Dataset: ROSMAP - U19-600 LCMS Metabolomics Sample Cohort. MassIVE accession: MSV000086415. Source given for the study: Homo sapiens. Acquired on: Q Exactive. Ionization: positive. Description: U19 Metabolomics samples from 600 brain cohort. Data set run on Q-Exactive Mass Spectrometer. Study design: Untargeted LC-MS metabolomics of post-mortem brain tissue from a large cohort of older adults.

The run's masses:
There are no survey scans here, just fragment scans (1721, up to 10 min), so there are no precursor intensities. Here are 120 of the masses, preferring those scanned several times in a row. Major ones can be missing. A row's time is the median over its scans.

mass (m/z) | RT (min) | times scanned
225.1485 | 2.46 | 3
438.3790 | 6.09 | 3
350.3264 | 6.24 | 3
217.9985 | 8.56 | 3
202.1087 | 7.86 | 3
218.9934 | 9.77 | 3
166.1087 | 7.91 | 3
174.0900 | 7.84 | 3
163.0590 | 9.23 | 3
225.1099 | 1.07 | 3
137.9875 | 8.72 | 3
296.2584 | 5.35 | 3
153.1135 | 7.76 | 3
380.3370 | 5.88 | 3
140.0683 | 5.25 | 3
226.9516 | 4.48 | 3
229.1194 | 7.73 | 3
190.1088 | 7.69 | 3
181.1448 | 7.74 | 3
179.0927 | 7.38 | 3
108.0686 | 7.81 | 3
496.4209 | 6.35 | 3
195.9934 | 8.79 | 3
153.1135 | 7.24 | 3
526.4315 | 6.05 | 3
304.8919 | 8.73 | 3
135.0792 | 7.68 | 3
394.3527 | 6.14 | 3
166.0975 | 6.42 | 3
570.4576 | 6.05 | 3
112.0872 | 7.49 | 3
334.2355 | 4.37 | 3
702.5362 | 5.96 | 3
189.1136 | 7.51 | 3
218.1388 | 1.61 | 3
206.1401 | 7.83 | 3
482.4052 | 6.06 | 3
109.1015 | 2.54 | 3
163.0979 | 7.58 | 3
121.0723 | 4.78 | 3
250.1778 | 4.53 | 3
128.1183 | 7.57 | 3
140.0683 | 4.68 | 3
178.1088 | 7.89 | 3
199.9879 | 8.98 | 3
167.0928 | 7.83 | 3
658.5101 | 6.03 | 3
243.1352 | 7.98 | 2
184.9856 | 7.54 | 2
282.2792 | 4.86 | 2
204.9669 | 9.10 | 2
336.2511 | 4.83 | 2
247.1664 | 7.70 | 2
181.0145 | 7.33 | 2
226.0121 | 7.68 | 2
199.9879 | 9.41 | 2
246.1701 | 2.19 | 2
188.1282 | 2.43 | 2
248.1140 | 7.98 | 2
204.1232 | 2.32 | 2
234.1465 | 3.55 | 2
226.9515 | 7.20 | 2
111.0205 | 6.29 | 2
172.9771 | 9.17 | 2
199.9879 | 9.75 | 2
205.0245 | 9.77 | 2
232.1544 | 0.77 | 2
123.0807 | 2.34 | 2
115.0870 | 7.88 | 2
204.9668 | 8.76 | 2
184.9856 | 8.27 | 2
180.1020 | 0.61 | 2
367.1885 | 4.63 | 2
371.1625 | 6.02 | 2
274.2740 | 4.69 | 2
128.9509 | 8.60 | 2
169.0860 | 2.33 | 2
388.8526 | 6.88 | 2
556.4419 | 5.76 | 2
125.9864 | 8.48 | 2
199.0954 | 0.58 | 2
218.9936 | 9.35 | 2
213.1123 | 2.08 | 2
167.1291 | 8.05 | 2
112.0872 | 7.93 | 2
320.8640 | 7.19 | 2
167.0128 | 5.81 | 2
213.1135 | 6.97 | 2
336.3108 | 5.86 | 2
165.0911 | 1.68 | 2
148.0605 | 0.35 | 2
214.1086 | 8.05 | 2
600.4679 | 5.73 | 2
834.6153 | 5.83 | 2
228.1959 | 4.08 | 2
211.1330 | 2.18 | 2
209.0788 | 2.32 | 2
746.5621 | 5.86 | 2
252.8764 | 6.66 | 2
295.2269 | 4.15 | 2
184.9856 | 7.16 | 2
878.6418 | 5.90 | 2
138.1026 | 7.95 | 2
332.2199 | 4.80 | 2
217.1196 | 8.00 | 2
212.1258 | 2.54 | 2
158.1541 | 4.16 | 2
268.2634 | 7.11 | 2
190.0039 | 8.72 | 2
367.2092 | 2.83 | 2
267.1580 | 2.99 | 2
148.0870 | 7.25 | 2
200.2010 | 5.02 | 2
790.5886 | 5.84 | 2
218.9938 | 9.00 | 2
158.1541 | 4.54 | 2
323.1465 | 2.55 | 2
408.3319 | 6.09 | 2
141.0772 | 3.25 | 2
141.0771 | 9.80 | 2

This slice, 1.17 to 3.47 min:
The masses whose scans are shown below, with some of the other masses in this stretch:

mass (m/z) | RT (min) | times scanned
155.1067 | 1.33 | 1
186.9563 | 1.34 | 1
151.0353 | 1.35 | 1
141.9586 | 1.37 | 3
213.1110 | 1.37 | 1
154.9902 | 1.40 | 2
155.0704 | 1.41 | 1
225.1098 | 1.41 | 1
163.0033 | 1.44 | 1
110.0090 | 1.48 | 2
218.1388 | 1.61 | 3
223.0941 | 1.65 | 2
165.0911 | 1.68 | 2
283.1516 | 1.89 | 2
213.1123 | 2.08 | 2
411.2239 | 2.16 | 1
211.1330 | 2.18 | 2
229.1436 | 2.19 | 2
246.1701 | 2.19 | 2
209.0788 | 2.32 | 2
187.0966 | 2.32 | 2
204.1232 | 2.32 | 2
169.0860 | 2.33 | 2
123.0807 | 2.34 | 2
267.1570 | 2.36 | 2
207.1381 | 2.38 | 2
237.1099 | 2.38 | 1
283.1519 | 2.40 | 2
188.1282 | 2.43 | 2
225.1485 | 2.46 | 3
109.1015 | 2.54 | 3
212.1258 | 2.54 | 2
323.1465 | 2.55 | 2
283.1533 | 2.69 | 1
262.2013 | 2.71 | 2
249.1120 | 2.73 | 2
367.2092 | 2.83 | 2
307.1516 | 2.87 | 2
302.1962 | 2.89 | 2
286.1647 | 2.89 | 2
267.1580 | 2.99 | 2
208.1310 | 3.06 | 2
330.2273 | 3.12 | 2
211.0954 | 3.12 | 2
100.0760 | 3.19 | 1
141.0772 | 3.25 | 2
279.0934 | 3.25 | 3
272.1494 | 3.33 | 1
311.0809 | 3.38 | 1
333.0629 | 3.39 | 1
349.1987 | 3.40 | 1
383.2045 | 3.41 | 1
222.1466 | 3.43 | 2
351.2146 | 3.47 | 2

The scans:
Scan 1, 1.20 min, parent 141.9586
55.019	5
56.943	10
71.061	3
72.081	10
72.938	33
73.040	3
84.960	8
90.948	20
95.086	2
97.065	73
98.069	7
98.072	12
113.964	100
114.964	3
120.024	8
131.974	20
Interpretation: Likely iron adduct ion: FeC3H4NO2+.

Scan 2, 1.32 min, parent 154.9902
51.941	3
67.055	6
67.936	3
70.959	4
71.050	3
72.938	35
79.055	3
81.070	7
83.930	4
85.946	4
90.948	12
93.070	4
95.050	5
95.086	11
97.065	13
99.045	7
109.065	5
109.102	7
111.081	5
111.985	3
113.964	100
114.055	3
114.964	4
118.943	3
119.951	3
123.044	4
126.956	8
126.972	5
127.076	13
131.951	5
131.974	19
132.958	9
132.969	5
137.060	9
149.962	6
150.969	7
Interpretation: Likely inorganic or metal-containing ion.

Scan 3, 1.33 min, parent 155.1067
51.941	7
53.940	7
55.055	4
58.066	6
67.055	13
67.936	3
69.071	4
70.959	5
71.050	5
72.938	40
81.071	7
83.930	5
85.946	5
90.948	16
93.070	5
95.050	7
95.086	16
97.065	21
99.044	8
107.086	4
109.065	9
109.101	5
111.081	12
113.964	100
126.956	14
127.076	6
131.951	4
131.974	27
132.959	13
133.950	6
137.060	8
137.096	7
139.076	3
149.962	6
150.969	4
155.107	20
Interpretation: Ion C9H15O2+, likely [M+H]+ of C9H14O2; structure open. Much of the strong signal is not assigned to this ion.

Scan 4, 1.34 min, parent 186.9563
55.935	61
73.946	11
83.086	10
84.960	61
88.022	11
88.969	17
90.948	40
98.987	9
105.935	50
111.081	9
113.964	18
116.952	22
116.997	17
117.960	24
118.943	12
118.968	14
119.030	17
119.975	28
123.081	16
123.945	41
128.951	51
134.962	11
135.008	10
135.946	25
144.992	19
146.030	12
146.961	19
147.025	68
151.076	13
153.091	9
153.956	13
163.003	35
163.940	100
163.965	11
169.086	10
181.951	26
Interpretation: Likely inorganic or metal-containing ion.

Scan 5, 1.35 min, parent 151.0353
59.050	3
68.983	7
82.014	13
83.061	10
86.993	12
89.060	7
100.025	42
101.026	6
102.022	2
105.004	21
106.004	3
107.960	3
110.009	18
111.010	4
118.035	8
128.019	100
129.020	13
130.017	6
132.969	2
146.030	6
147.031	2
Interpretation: Likely magnesium adduct ion: MgC5H7N2O2+.

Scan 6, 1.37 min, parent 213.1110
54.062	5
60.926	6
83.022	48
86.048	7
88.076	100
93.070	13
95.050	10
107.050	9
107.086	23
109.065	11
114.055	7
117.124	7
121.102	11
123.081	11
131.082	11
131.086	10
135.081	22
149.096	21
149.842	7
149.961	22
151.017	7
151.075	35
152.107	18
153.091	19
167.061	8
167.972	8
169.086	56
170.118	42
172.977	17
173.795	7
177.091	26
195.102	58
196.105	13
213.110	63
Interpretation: Mass differences fit H2O to 195.102, 2 H2O to 177.091, C2H4O2 to 153.091, CH2O2 + H2O to 149.096. Small ions: 152.107 C9H14NO+, 149.096 C10H13O+, 135.081 C9H11O+, 123.081 C8H11O+, 121.102 C9H13+, 109.065 C7H9O+, 107.086 C8H11+, 107.050 C7H7O+, 95.050 C6H7O+, 93.070 C7H9+, 88.076 C4H10NO+. No formula scored well. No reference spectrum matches.

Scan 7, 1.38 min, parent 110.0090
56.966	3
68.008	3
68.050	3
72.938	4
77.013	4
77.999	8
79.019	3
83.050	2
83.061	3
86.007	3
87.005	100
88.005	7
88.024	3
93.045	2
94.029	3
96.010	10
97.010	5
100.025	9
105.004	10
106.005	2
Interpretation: Likely magnesium adduct ion: MgC3H4NO2+.

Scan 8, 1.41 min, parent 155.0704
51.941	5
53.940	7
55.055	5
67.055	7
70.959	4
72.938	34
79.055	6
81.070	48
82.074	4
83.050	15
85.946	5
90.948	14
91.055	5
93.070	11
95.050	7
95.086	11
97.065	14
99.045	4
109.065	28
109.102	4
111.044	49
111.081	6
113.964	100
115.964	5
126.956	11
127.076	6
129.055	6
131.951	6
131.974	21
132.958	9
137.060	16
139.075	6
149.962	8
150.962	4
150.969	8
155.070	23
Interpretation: The ion is C8H11O3+.
Fragment ions:
- m/z 155.070 C8H11O3+ (precursor)
- m/z 137.060 C8H9O2+ loss of H2O
- m/z 129.055 C6H9O3+ loss of C2H2
- m/z 127.076 C7H11O2+ loss of CO
- m/z 111.081 C7H11O+ loss of CO2
- m/z 111.044 C6H7O2+ loss of C2H4O
- m/z 109.065 C7H9O+ loss of CH2O2
- m/z 99.045 C5H7O2+ loss of C3H4O
- m/z 97.065 C6H9O+ loss of C2H2O2
- m/z 95.050 C6H7O+ loss of C2H4O2
- m/z 93.070 C7H9+ loss of CH2O3
- m/z 91.055 C7H7+ loss of CH2O2 + H2O
- m/z 83.050 C5H7O+ loss of C3H4O2
- m/z 81.070 C6H9+ loss of C2H2O3
- m/z 79.055 C6H7+ loss of C2H4O3
- m/z 67.055 C5H7+ loss of C3H4O3
- m/z 55.055 C4H7+

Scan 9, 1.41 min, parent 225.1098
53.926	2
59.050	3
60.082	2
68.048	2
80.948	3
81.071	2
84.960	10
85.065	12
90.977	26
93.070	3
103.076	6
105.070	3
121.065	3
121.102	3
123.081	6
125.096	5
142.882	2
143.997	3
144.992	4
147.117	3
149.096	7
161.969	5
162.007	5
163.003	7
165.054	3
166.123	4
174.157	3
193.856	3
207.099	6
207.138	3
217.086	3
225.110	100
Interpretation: The ion is C10H18NaO4+. This scan alone may not settle the call.

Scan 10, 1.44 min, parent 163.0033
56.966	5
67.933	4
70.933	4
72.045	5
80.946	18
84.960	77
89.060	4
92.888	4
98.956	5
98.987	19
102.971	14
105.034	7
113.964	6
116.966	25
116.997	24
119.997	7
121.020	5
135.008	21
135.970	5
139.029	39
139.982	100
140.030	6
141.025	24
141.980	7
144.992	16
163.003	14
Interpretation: Likely inorganic or metal-containing ion.

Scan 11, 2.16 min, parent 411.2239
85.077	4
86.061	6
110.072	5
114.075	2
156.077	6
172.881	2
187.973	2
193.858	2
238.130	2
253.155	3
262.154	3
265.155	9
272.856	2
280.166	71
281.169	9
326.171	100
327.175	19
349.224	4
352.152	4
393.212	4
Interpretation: Tentative formulas, best first: C19H31N4O6+, score 0.54. If right, neutral C19H30N4O6, [M+H]+. If C19H31N4O6+: fragments: 349.224 C18H29N4O3+, 326.171 C15H24N3O5+, 280.166 C14H22N3O3+, 265.155 C14H21N2O3+, 156.077 C6H10N3O2+, 110.072 C5H8N3+, 86.061 C4H8NO+. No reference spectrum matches.

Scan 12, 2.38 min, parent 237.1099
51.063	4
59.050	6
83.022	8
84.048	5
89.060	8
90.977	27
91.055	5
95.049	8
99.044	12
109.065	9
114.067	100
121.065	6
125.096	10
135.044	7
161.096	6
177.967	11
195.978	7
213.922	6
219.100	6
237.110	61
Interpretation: The ion is C11H18NaO4+. This ion alone may not settle the call.

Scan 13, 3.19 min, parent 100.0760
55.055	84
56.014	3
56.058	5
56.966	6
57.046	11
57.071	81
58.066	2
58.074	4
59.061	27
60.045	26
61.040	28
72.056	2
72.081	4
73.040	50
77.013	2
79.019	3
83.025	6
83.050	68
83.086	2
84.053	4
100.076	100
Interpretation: Ion C5H10NO+, likely [M+H]+ of C5H9NO; structure open.
Fragment ions:
- m/z 100.076 C5H10NO+ (precursor)
- m/z 83.050 C5H7O+ loss of NH3
- m/z 72.081 C4H10N+ loss of CO
- m/z 60.045 C2H6NO+ loss of C3H4
- m/z 57.071 C4H9+ loss of HNCO
- m/z 55.055 C4H7+ loss of CH3NO
Chance of each structure for C5H9NO [M+H]+:
- 2-methylbut-2-enamide, CC=C(C)C(N)=O (0.18)
- none of these (0.82)

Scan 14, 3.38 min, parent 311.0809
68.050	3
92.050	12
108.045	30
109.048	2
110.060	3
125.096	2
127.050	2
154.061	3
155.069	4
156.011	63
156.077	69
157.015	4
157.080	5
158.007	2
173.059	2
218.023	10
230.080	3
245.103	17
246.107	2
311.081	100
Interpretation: Neutral formula C12H14N4O4S ([M+H]+); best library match Sulfadimethoxine, SMILES O(C)c1cc(NS(=O)(=O)c2ccc(N)cc2)nc(OC)n1. The isomer Sulfadoxine (COc1ncnc(NS(=O)(=O)c2ccc(N)cc2)c1OC) fits about as well. (Benzenoids / Benzene and substituted derivatives).
Fragment ions:
- m/z 311.081 C12H15N4O4S+ (precursor)
- m/z 245.103 C12H13N4O2+ loss of H2O2S
- m/z 218.023 C6H8N3O4S+ loss of C6H7N
- m/z 156.077 C6H10N3O2+
- m/z 156.011 C6H6NO2S+
- m/z 154.061 C6H8N3O2+
- m/z 127.050 C5H7N2O2+
- m/z 110.060 C6H8NO+
- m/z 108.045 C6H6NO+
- m/z 92.050 C6H6N+

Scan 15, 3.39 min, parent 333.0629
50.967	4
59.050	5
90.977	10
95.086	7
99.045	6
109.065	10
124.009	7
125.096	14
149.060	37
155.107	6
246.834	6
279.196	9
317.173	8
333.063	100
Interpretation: Elutes with scan 14, and the two masses fit one molecule, C12H14N4O4S, as [M+H]+ there and [M+Na]+ here. [M+Na]+ of C12H14N4O4S, probably Sulfadimethoxine, COc1cc(NS(=O)(=O)c2ccc(N)cc2)nc(OC)n1. Likely class: Benzene and substituted derivatives. This ion alone may not settle the call.
Fragment ions:
- m/z 333.063 C12H14N4NaO4S+ (precursor)
- m/z 149.060 C9H9O2+
- m/z 125.096 C8H13O+
- m/z 124.009 C5H4N2S+•
- m/z 109.065 C7H9O+
- m/z 99.045 C5H7O2+
- m/z 95.086 C7H11+
- m/z 59.050 C3H7O+

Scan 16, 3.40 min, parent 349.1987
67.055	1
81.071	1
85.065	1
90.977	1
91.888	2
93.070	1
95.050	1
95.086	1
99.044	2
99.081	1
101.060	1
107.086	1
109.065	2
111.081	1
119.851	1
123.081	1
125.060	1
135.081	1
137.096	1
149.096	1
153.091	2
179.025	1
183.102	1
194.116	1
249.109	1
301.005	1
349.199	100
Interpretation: Ion formula probably C18H30NaO5+. This scan alone may not settle the call.
Fragment ions:
- m/z 349.199 C18H30NaO5+ (precursor)
- m/z 183.102 C10H15O3+
- m/z 153.091 C9H13O2+
- m/z 149.096 C10H13O+
- m/z 137.096 C9H13O+
- m/z 135.081 C9H11O+
- m/z 125.060 C7H9O2+
- m/z 123.081 C8H11O+
- m/z 111.081 C7H11O+
- m/z 109.065 C7H9O+
- m/z 107.086 C8H11+
- m/z 101.060 C5H9O2+
- m/z 99.081 C6H11O+
- m/z 99.044 C5H7O2+
- m/z 95.086 C7H11+
- m/z 95.050 C6H7O+
- m/z 93.070 C7H9+
- m/z 85.065 C5H9O+
- m/z 81.071 C6H9+
- m/z 67.055 C5H7+

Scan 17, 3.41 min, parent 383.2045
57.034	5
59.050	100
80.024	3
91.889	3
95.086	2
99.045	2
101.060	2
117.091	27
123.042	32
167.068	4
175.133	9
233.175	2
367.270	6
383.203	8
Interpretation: Ion C18H32NaO7+, likely [M+Na]+ of C18H32O7; structure open. This ion alone may not settle the call.
Fragment ions:
- m/z 383.203 C18H32NaO7+ (precursor)
- m/z 175.133 C9H19O3+
- m/z 123.042 C5H8NaO2+
- m/z 117.091 C6H13O2+
- m/z 59.050 C3H7O+
- m/z 57.034 C3H5O+

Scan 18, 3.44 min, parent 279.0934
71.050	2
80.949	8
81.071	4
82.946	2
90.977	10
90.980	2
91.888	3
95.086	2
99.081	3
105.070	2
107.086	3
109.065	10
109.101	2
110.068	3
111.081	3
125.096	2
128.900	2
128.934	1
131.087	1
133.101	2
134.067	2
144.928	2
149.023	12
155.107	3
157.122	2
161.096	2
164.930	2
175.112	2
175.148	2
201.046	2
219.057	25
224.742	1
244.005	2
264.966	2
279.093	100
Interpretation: The ion is C18H16OP+. This scan alone may not settle the call.

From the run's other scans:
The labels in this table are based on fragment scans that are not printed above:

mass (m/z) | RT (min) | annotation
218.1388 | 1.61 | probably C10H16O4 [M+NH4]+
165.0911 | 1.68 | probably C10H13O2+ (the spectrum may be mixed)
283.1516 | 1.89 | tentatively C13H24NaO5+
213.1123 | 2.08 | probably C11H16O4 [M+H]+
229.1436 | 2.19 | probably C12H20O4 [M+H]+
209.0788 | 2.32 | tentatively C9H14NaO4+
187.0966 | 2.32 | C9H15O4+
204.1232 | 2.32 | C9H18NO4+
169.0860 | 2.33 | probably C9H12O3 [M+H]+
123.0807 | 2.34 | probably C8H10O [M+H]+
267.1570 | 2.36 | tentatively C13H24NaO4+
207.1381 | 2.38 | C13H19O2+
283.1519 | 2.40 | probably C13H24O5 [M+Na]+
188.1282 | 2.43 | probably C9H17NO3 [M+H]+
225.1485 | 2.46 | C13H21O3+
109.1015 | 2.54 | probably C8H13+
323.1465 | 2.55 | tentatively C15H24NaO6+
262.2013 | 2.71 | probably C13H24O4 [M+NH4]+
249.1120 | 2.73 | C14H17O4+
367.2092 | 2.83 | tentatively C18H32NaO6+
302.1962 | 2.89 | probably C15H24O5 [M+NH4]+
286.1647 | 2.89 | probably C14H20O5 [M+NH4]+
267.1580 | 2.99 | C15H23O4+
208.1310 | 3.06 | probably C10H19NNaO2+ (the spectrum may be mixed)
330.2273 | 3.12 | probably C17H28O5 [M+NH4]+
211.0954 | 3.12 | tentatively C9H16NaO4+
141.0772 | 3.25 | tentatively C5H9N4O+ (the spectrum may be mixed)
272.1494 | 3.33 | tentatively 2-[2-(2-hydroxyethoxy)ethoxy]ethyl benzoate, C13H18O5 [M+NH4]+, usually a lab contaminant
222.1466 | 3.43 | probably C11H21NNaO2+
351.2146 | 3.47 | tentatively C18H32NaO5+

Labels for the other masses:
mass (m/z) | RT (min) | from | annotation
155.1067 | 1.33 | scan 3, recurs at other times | probably C9H14O2 [M+H]+ (the spectrum may be mixed) (perhaps background, or a peak's tail)
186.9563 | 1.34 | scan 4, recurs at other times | probably an inorganic or metal-containing ion (perhaps background, or a peak's tail)
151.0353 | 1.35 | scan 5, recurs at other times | probably a magnesium adduct ion (perhaps background, or a peak's tail)
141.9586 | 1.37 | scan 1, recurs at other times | probably an iron adduct ion (perhaps background, or a peak's tail)
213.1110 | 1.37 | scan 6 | unlabelled
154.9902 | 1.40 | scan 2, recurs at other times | probably an inorganic or metal-containing ion (perhaps background, or a peak's tail)
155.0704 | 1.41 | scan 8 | C8H11O3+
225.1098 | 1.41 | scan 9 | probably C10H18NaO4+
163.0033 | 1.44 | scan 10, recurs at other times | probably an inorganic or metal-containing ion (perhaps background, or a peak's tail)
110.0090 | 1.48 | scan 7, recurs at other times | probably a magnesium adduct ion (perhaps background, or a peak's tail)
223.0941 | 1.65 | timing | probably [M+Na]+ of the molecule that gives 218.1388 (C10H16O4)
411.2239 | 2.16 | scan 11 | unlabelled
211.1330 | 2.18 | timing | probably [M+H-H2O]+ of the molecule that gives 229.1436 (C12H20O4)
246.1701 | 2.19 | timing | probably [M+NH4]+ of the molecule that gives 229.1436 (C12H20O4)
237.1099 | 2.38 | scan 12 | probably C11H18NaO4+
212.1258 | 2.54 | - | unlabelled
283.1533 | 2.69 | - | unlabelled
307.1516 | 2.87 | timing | probably [M+Na]+ of the molecule that gives 302.1962 (C15H24O5)
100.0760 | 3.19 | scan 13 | probably C5H9NO [M+H]+
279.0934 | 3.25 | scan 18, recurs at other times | probably C18H16OP+ (perhaps background, or a peak's tail)
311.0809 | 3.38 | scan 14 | putatively Sulfadimethoxine or an isomer, C12H14N4O4S [M+H]+, often an added standard
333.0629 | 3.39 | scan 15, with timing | probably [M+Na]+ of the molecule that gives 311.0809 (putatively Sulfadimethoxine or an isomer), often an added standard
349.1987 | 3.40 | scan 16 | tentatively C18H30NaO5+
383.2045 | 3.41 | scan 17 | probably C18H32O7 [M+Na]+

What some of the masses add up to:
- At 1.61 min, 2 masses probably come from one molecule, C10H16O4: 218.1388 [M+NH4]+ and 223.0941 [M+Na]+.
- At 2.19 min, 3 masses probably come from one molecule, C12H20O4: 229.1436 [M+H]+, 246.1701 [M+NH4]+ and 211.1330 [M+H-H2O]+.
- At 2.89 min, 2 masses probably come from one molecule, C15H24O5: 302.1962 [M+NH4]+ and 307.1516 [M+Na]+.
- At 3.38 min, 2 masses probably come from one molecule, putatively Sulfadimethoxine or an isomer (C12H14N4O4S), often an added standard: 311.0809 [M+H]+ and 333.0629 [M+Na]+.